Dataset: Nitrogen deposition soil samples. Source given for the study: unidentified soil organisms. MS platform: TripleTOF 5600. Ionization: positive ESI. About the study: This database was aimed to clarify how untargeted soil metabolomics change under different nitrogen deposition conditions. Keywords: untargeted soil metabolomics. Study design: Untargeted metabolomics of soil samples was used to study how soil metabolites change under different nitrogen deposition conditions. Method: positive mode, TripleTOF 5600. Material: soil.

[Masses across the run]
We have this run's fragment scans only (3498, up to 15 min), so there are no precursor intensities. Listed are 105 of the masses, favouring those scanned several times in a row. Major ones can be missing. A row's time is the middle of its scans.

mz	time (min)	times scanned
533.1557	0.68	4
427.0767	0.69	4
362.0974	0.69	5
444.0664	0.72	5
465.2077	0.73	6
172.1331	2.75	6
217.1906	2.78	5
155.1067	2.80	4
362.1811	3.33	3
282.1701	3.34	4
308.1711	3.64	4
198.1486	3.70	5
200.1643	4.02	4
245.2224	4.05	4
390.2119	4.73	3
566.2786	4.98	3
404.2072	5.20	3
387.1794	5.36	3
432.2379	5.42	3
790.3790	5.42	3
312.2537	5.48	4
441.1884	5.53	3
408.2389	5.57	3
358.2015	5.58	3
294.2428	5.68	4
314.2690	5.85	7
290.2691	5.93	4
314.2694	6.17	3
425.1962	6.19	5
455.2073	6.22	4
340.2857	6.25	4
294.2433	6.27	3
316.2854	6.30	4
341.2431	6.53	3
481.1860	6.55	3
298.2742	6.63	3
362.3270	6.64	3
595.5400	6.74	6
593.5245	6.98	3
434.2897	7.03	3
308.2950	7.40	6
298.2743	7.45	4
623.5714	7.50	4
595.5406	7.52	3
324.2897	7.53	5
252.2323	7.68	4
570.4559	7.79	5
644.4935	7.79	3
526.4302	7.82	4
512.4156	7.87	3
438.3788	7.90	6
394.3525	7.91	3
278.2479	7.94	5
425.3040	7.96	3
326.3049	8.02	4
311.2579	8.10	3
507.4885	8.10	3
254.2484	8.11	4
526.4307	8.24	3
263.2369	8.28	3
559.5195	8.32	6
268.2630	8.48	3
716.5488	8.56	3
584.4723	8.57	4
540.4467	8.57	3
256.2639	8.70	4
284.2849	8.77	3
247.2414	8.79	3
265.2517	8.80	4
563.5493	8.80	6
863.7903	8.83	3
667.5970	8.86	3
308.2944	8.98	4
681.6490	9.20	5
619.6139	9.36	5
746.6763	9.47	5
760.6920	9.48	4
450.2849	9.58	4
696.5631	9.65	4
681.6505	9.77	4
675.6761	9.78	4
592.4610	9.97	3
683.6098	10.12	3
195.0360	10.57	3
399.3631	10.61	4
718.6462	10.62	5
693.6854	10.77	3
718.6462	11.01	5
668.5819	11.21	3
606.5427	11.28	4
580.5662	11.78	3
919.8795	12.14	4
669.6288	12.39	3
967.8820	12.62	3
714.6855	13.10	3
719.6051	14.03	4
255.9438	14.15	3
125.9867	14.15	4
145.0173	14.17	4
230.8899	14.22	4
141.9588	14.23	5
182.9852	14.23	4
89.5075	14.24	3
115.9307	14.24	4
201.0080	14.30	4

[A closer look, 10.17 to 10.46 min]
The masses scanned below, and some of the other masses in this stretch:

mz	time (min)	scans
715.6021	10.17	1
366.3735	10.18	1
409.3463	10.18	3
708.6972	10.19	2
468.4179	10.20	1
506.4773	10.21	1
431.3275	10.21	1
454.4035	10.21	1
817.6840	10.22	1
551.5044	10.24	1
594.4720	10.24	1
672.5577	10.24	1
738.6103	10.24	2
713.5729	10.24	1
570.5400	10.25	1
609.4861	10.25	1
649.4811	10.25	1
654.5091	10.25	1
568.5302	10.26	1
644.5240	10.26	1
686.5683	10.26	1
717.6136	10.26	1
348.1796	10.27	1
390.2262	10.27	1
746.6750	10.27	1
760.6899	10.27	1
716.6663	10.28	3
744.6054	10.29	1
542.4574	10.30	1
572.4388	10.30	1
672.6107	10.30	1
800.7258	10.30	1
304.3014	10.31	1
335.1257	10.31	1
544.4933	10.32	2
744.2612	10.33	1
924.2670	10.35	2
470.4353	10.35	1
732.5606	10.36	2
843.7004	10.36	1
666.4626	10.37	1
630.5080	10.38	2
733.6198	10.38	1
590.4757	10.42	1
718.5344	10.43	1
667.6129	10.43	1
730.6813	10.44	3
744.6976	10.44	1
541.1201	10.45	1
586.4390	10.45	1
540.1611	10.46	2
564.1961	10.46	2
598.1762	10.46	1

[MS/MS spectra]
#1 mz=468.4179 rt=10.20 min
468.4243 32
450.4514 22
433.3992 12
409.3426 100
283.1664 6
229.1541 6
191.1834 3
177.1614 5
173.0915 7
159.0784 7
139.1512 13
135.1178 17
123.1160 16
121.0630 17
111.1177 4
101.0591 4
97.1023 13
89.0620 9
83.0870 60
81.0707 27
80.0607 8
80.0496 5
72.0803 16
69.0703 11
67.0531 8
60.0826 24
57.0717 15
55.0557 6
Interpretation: Mass differences fit C3H9N to 409.3426. By mass alone: 135.1178 C10H15+, 97.1023 C7H13+, 83.0870 C6H11+, 81.0707 C6H9+, 80.0496 C5H6N+, 72.0803 C4H10N+, 69.0703 C5H9+, 55.0557 C4H7+. Formula candidates: C27H54N3O3+ 0.11.

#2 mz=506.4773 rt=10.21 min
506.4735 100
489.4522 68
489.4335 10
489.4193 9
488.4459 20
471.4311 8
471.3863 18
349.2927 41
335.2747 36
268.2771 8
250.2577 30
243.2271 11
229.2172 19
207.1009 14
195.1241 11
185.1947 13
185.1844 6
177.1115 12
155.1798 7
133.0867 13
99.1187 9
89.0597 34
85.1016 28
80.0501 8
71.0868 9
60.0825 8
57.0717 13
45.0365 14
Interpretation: Mass differences fit NH3 to 489.4522. By mass alone: 155.1798 C11H23+, 89.0597 C4H9O2+, 85.1016 C6H13+, 80.0501 C5H6N+, 71.0868 C5H11+, 60.0825 C3H10N+.

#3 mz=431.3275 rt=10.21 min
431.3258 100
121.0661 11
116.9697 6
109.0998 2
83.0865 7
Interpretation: [M+Na]+ of C29H44O; best candidate, uncertain: CCC(C=CC(C)C1CCC2C3CCC4=CC(=O)C=CC4(C)C3CCC12C)C(C)C. Likely class: Steroids and steroid derivatives. This ion alone may not settle the call.
Fragment ions:
83.0865: C6H11+
121.0661: C8H9O+
431.3258: precursor

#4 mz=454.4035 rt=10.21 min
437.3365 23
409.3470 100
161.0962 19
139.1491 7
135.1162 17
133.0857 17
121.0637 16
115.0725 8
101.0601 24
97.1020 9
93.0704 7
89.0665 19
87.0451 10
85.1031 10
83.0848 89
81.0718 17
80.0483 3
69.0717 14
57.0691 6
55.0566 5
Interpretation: Tentative composition C31H52NO+.
Fragment ions:
57.0691: C4H9+
83.0848: C6H11+
93.0704: C7H9+
97.1020: C7H13+
121.0637: C8H9O+
135.1162: C10H15+
139.1491: C10H19+
161.0962: C11H13O+
409.3470: C29H45O+

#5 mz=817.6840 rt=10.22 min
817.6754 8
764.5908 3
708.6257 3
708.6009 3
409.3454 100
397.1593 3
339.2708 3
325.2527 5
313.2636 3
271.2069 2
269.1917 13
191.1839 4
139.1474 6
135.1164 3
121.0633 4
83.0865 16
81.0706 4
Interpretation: Comes out with scan 3, and together they fit one molecule, C29H44O, as [M+Na]+ there and [2M+H]+ here. The ion is then C58H89O2+.
Fragment ions:
81.0706: C6H9+
83.0865: C6H11+
139.1474: C10H19+
269.1917: C19H25O+
325.2527: C23H33O+
409.3454: C29H45O+

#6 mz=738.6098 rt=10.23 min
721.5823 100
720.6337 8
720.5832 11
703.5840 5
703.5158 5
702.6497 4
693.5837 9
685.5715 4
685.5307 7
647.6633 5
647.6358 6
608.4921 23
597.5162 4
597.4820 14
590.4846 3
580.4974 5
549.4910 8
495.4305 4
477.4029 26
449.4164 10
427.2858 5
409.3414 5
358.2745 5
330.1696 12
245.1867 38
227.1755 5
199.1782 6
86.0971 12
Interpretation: Ion C41H80N5O6+, likely [M+NH4]+ of C41H76N4O6; structure open.
Fragment ions:
86.0971: C5H12N+
227.1755: C12H23N2O2+
245.1867: C12H25N2O3+
358.2745: C23H36NO2+
495.4305: C28H55N4O3+
597.4820: C34H65N2O6+
597.5162: C35H69N2O5+
608.4921: C36H66NO6+
721.5823: C41H77N4O6+
Ranked candidates for C41H76N4O6 [M+NH4]+:
0.07 CC(C)CCCCCCCCCCCC1CC(=O)NC(CC(C)C)C(=O)NC(CC(C)C)C(=O)NC(CC(C)C)C(=O)NC(CC(C)C)C(=O)O1 (in silico)
0.07 CCCCCCCCCCCCCCC1CC(=O)NC(CC(C)C)C(=O)NC(CC(C)C)C(=O)NC(CC(C)C)C(=O)NC(CC(C)C)C(=O)O1 (in silico)
0.86 none of these

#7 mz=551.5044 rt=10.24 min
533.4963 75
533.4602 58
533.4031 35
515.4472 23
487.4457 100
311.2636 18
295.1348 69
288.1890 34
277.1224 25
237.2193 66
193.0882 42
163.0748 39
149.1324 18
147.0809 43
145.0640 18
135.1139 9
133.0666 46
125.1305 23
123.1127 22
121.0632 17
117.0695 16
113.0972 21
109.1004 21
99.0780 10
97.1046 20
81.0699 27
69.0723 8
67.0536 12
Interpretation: Tentative composition C35H67O4+.

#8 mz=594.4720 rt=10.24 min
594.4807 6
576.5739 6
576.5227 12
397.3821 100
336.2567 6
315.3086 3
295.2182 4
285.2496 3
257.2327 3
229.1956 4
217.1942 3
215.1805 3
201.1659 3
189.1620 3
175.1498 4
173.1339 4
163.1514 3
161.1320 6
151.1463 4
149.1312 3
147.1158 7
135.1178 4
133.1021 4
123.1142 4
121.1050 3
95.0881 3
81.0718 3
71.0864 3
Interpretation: Ion C35H64NO6+, likely [M+NH4]+ of C35H60O6; structure open. Likely class: Steroids and steroid derivatives.
Fragment ions:
147.1158: C11H15+
161.1320: C12H17+
173.1339: C13H17+
175.1498: C13H19+
336.2567: C20H34NO3+
397.3821: C29H49+
594.4807: precursor
Ranked candidates for C35H60O6 [M+NH4]+:
0.35 Daucosterol, CCC(CCC(C)C1CCC2C3CC=C4CC(OC5OC(CO)C(O)C(O)C5O)CCC4(C)C3CCC12C)C(C)C
0.03 CCC(CCC(C)C1CCC2C3CC=C4C(OC5OC(CO)C(O)C(O)C5O)CCCC4(C)C3CCC12C)C(C)C
0.62 none of these

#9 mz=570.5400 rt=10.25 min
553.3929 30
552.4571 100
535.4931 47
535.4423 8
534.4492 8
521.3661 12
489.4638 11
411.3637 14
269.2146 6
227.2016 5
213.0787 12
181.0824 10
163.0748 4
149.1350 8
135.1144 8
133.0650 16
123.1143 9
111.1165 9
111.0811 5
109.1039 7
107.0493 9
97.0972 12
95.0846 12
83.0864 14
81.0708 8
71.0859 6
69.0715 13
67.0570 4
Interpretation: By mass alone: 111.1165 C8H15+, 83.0864 C6H11+, 81.0708 C6H9+, 71.0859 C5H11+, 69.0715 C5H9+.

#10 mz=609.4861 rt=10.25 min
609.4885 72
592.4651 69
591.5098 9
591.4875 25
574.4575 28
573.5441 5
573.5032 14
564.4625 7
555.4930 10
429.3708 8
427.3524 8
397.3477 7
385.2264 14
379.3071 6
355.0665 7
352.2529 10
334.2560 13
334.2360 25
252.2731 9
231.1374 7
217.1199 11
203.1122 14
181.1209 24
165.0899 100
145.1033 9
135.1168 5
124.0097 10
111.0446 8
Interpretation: Tentative composition C40H65O4+. This scan alone may not settle the call.

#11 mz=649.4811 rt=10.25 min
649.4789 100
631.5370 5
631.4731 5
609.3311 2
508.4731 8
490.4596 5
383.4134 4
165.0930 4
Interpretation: Composition C40H66NaO5+; not identified further. This ion alone may not settle the call.

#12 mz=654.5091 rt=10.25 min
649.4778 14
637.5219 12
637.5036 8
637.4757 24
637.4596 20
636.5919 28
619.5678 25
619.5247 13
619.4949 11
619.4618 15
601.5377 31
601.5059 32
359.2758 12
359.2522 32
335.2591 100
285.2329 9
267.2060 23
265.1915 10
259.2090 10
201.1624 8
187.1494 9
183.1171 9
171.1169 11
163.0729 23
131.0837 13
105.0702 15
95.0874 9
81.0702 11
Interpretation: Composition C41H68NO5+; not identified further.

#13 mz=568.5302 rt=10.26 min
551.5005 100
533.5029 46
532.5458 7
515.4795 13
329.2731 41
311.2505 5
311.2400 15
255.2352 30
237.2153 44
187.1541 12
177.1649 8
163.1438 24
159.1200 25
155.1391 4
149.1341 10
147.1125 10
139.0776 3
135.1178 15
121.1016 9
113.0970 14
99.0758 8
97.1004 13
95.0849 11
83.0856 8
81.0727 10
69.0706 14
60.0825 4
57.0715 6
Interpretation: Ion C35H70NO4+, likely [M+NH4]+ of C35H66O4; structure open.

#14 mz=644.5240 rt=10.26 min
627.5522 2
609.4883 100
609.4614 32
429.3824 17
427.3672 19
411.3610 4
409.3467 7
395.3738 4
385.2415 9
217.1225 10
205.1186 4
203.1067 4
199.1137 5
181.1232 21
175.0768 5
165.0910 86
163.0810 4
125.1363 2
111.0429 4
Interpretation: Ion C40H70NO5+, likely [M+NH4]+ of C40H66O5; structure open. Likely class: Prenol lipids.
Fragment ions:
165.0910: C10H13O2+
175.0768: C11H11O2+
181.1232: C11H17O2+
199.1137: C14H15O+
217.1225: C14H17O2+
409.3467: C29H45O+
609.4883: C40H65O4+

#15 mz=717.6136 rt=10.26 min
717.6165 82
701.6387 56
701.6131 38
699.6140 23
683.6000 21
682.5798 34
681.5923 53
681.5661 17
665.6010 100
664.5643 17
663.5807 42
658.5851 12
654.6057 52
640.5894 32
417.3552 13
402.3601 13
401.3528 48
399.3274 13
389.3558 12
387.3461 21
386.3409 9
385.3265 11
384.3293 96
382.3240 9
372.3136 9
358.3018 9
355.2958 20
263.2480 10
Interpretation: Mass differences fit H2O + NH3 to 682.5798, 2 H2O to 681.5923, 3 H2O to 663.5807.

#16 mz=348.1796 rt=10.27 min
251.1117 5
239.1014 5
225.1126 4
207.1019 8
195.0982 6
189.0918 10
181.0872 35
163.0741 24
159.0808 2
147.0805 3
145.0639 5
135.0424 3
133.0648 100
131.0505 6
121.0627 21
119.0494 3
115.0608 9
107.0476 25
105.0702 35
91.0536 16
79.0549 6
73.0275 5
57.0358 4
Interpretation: Ion C19H26NO5+, likely [M+NH4]+ of C19H22O5; structure open.
Fragment ions:
73.0275: C3H5O2+
79.0549: C6H7+
91.0536: C7H7+
105.0702: C8H9+
131.0505: C9H7O+
133.0648: C9H9O+
145.0639: C10H9O+
163.0741: C10H11O2+
181.0872: C10H13O3+
189.0918: C12H13O2+
207.1019: C12H15O3+
Ranked candidates for C19H22O5 [M+NH4]+:
0.13 OCC(O)COc1ccc(Cc2ccc(OCC3CO3)cc2)cc1
0.06 OCC(O)COc1ccccc1Cc1ccccc1OCC1CO1
0.05 OCC(O)COc1ccccc1Cc1ccc(OCC2CO2)cc1
0.76 none of these

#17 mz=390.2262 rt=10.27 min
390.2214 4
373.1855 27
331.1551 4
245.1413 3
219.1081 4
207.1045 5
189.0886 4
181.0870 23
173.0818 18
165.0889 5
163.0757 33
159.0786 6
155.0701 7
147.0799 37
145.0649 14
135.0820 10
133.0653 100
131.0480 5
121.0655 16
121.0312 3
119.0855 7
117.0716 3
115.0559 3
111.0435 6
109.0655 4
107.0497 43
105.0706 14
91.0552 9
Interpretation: Composition C22H32NO5+; not identified further.
Fragment ions:
91.0552: C7H7+
105.0706: C8H9+
107.0497: C7H7O+
109.0655: C7H9O+
111.0435: C6H7O2+
119.0855: C9H11+
121.0655: C8H9O+
131.0480: C9H7O+
133.0653: C9H9O+
135.0820: C9H11O+
145.0649: C10H9O+
147.0799: C10H11O+
155.0701: C8H11O3+
163.0757: C10H11O2+
173.0818: C8H13O4+
181.0870: C10H13O3+

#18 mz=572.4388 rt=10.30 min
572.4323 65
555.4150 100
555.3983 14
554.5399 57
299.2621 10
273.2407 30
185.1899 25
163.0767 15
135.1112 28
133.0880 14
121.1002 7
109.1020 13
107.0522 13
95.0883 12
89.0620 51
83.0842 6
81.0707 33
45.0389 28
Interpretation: Mass differences fit NH3 to 555.4150. By mass alone: 109.1020 C8H13+, 83.0842 C6H11+, 81.0707 C6H9+.

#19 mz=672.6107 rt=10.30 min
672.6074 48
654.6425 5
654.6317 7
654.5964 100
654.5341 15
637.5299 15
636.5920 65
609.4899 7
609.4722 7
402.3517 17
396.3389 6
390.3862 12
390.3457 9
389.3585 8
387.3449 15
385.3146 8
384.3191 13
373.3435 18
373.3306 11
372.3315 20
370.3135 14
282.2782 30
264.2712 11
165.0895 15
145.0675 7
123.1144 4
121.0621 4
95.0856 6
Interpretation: Mass differences fit H2O to 654.5964, 2 H2O to 636.5920.

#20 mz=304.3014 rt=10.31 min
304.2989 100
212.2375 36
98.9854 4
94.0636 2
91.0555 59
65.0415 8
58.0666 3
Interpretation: Benzododecinium, CCCCCCCCCCCC[N+](C)(C)Cc1ccccc1 or a close isomer (C21H38N, [M]+).
Fragment ions:
58.0666: C3H8N+
91.0555: C7H7+
212.2375: C14H30N+
304.2989: precursor
Ranked candidates for C21H38N [M]+:
0.47 Benzododecinium, CCCCCCCCCCCC[N+](C)(C)Cc1ccccc1
0.53 none of these

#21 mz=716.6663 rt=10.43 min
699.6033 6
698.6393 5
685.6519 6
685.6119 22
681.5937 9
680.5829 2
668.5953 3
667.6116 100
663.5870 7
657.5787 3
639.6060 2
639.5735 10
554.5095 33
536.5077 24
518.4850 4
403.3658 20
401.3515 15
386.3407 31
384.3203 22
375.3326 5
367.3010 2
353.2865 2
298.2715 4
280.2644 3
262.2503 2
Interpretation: Formula candidates: C45H86N3O3+ 0.38.

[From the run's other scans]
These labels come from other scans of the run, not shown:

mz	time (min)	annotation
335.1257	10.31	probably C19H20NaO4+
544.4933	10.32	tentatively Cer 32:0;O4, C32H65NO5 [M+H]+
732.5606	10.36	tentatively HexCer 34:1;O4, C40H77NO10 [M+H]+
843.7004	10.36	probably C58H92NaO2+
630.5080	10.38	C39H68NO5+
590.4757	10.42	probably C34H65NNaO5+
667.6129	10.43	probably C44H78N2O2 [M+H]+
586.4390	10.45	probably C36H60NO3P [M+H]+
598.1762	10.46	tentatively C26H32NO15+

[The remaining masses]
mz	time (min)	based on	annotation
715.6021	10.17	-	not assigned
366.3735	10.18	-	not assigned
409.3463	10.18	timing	probably [M+H]+ of the molecule that gives 431.3275 (C29H44O)
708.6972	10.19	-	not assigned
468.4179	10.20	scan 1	not assigned
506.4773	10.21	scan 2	not assigned
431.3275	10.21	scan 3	tentatively CCC(C=CC(C)C1CCC2C3CCC4=CC(=O)C=CC4(C)C3CCC12C)C(C)C, C29H44O [M+Na]+
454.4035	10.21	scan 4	tentatively C31H52NO+
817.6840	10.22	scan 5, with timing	probably [2M+H]+ of the molecule that gives 431.3275 (C29H44O)
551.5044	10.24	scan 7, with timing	probably [M+H]+ of the molecule that gives 568.5302 (C35H66O4)
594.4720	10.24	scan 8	probably C35H60O6 [M+NH4]+
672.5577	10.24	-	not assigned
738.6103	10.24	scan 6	probably C41H76N4O6 [M+NH4]+
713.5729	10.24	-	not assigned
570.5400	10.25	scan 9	not assigned
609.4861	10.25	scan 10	tentatively C40H65O4+
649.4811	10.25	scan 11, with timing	probably [M+Na]+ of the molecule that gives 644.5240 (C40H66O5)
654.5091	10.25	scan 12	probably C41H68NO5+
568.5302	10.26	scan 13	probably C35H66O4 [M+NH4]+
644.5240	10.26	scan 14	probably C40H66O5 [M+NH4]+
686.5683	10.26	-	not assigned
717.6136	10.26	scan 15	not assigned
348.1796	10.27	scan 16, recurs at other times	probably C19H22O5 [M+NH4]+ (perhaps background, or a peak's tail)
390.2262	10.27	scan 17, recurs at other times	C22H32NO5+ (perhaps background, or a peak's tail)
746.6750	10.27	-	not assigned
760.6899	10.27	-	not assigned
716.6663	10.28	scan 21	not assigned
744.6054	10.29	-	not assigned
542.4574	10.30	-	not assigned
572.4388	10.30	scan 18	not assigned
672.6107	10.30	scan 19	not assigned
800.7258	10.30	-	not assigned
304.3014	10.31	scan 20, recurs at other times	Benzododecinium or an isomer, C21H38N [M]+, usually a lab contaminant (perhaps background, or a peak's tail)
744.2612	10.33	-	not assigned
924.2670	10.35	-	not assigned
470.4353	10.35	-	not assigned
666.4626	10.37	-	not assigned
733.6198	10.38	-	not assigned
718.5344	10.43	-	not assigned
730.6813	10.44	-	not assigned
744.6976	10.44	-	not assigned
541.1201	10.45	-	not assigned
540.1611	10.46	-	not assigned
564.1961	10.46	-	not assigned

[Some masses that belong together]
- At 10.21 min, 3 masses probably come from one molecule, tentatively CCC(C=CC(C)C1CCC2C3CCC4=CC(=O)C=CC4(C)C3CCC12C)C(C)C (C29H44O): 431.3275 [M+Na]+, 409.3463 [M+H]+ and 817.6840 [2M+H]+.
- At 10.26 min, 2 masses probably come from one molecule, C35H66O4: 568.5302 [M+NH4]+ and 551.5044 [M+H]+.
- At 10.26 min, 2 masses probably come from one molecule, C40H66O5: 644.5240 [M+NH4]+ and 649.4811 [M+Na]+.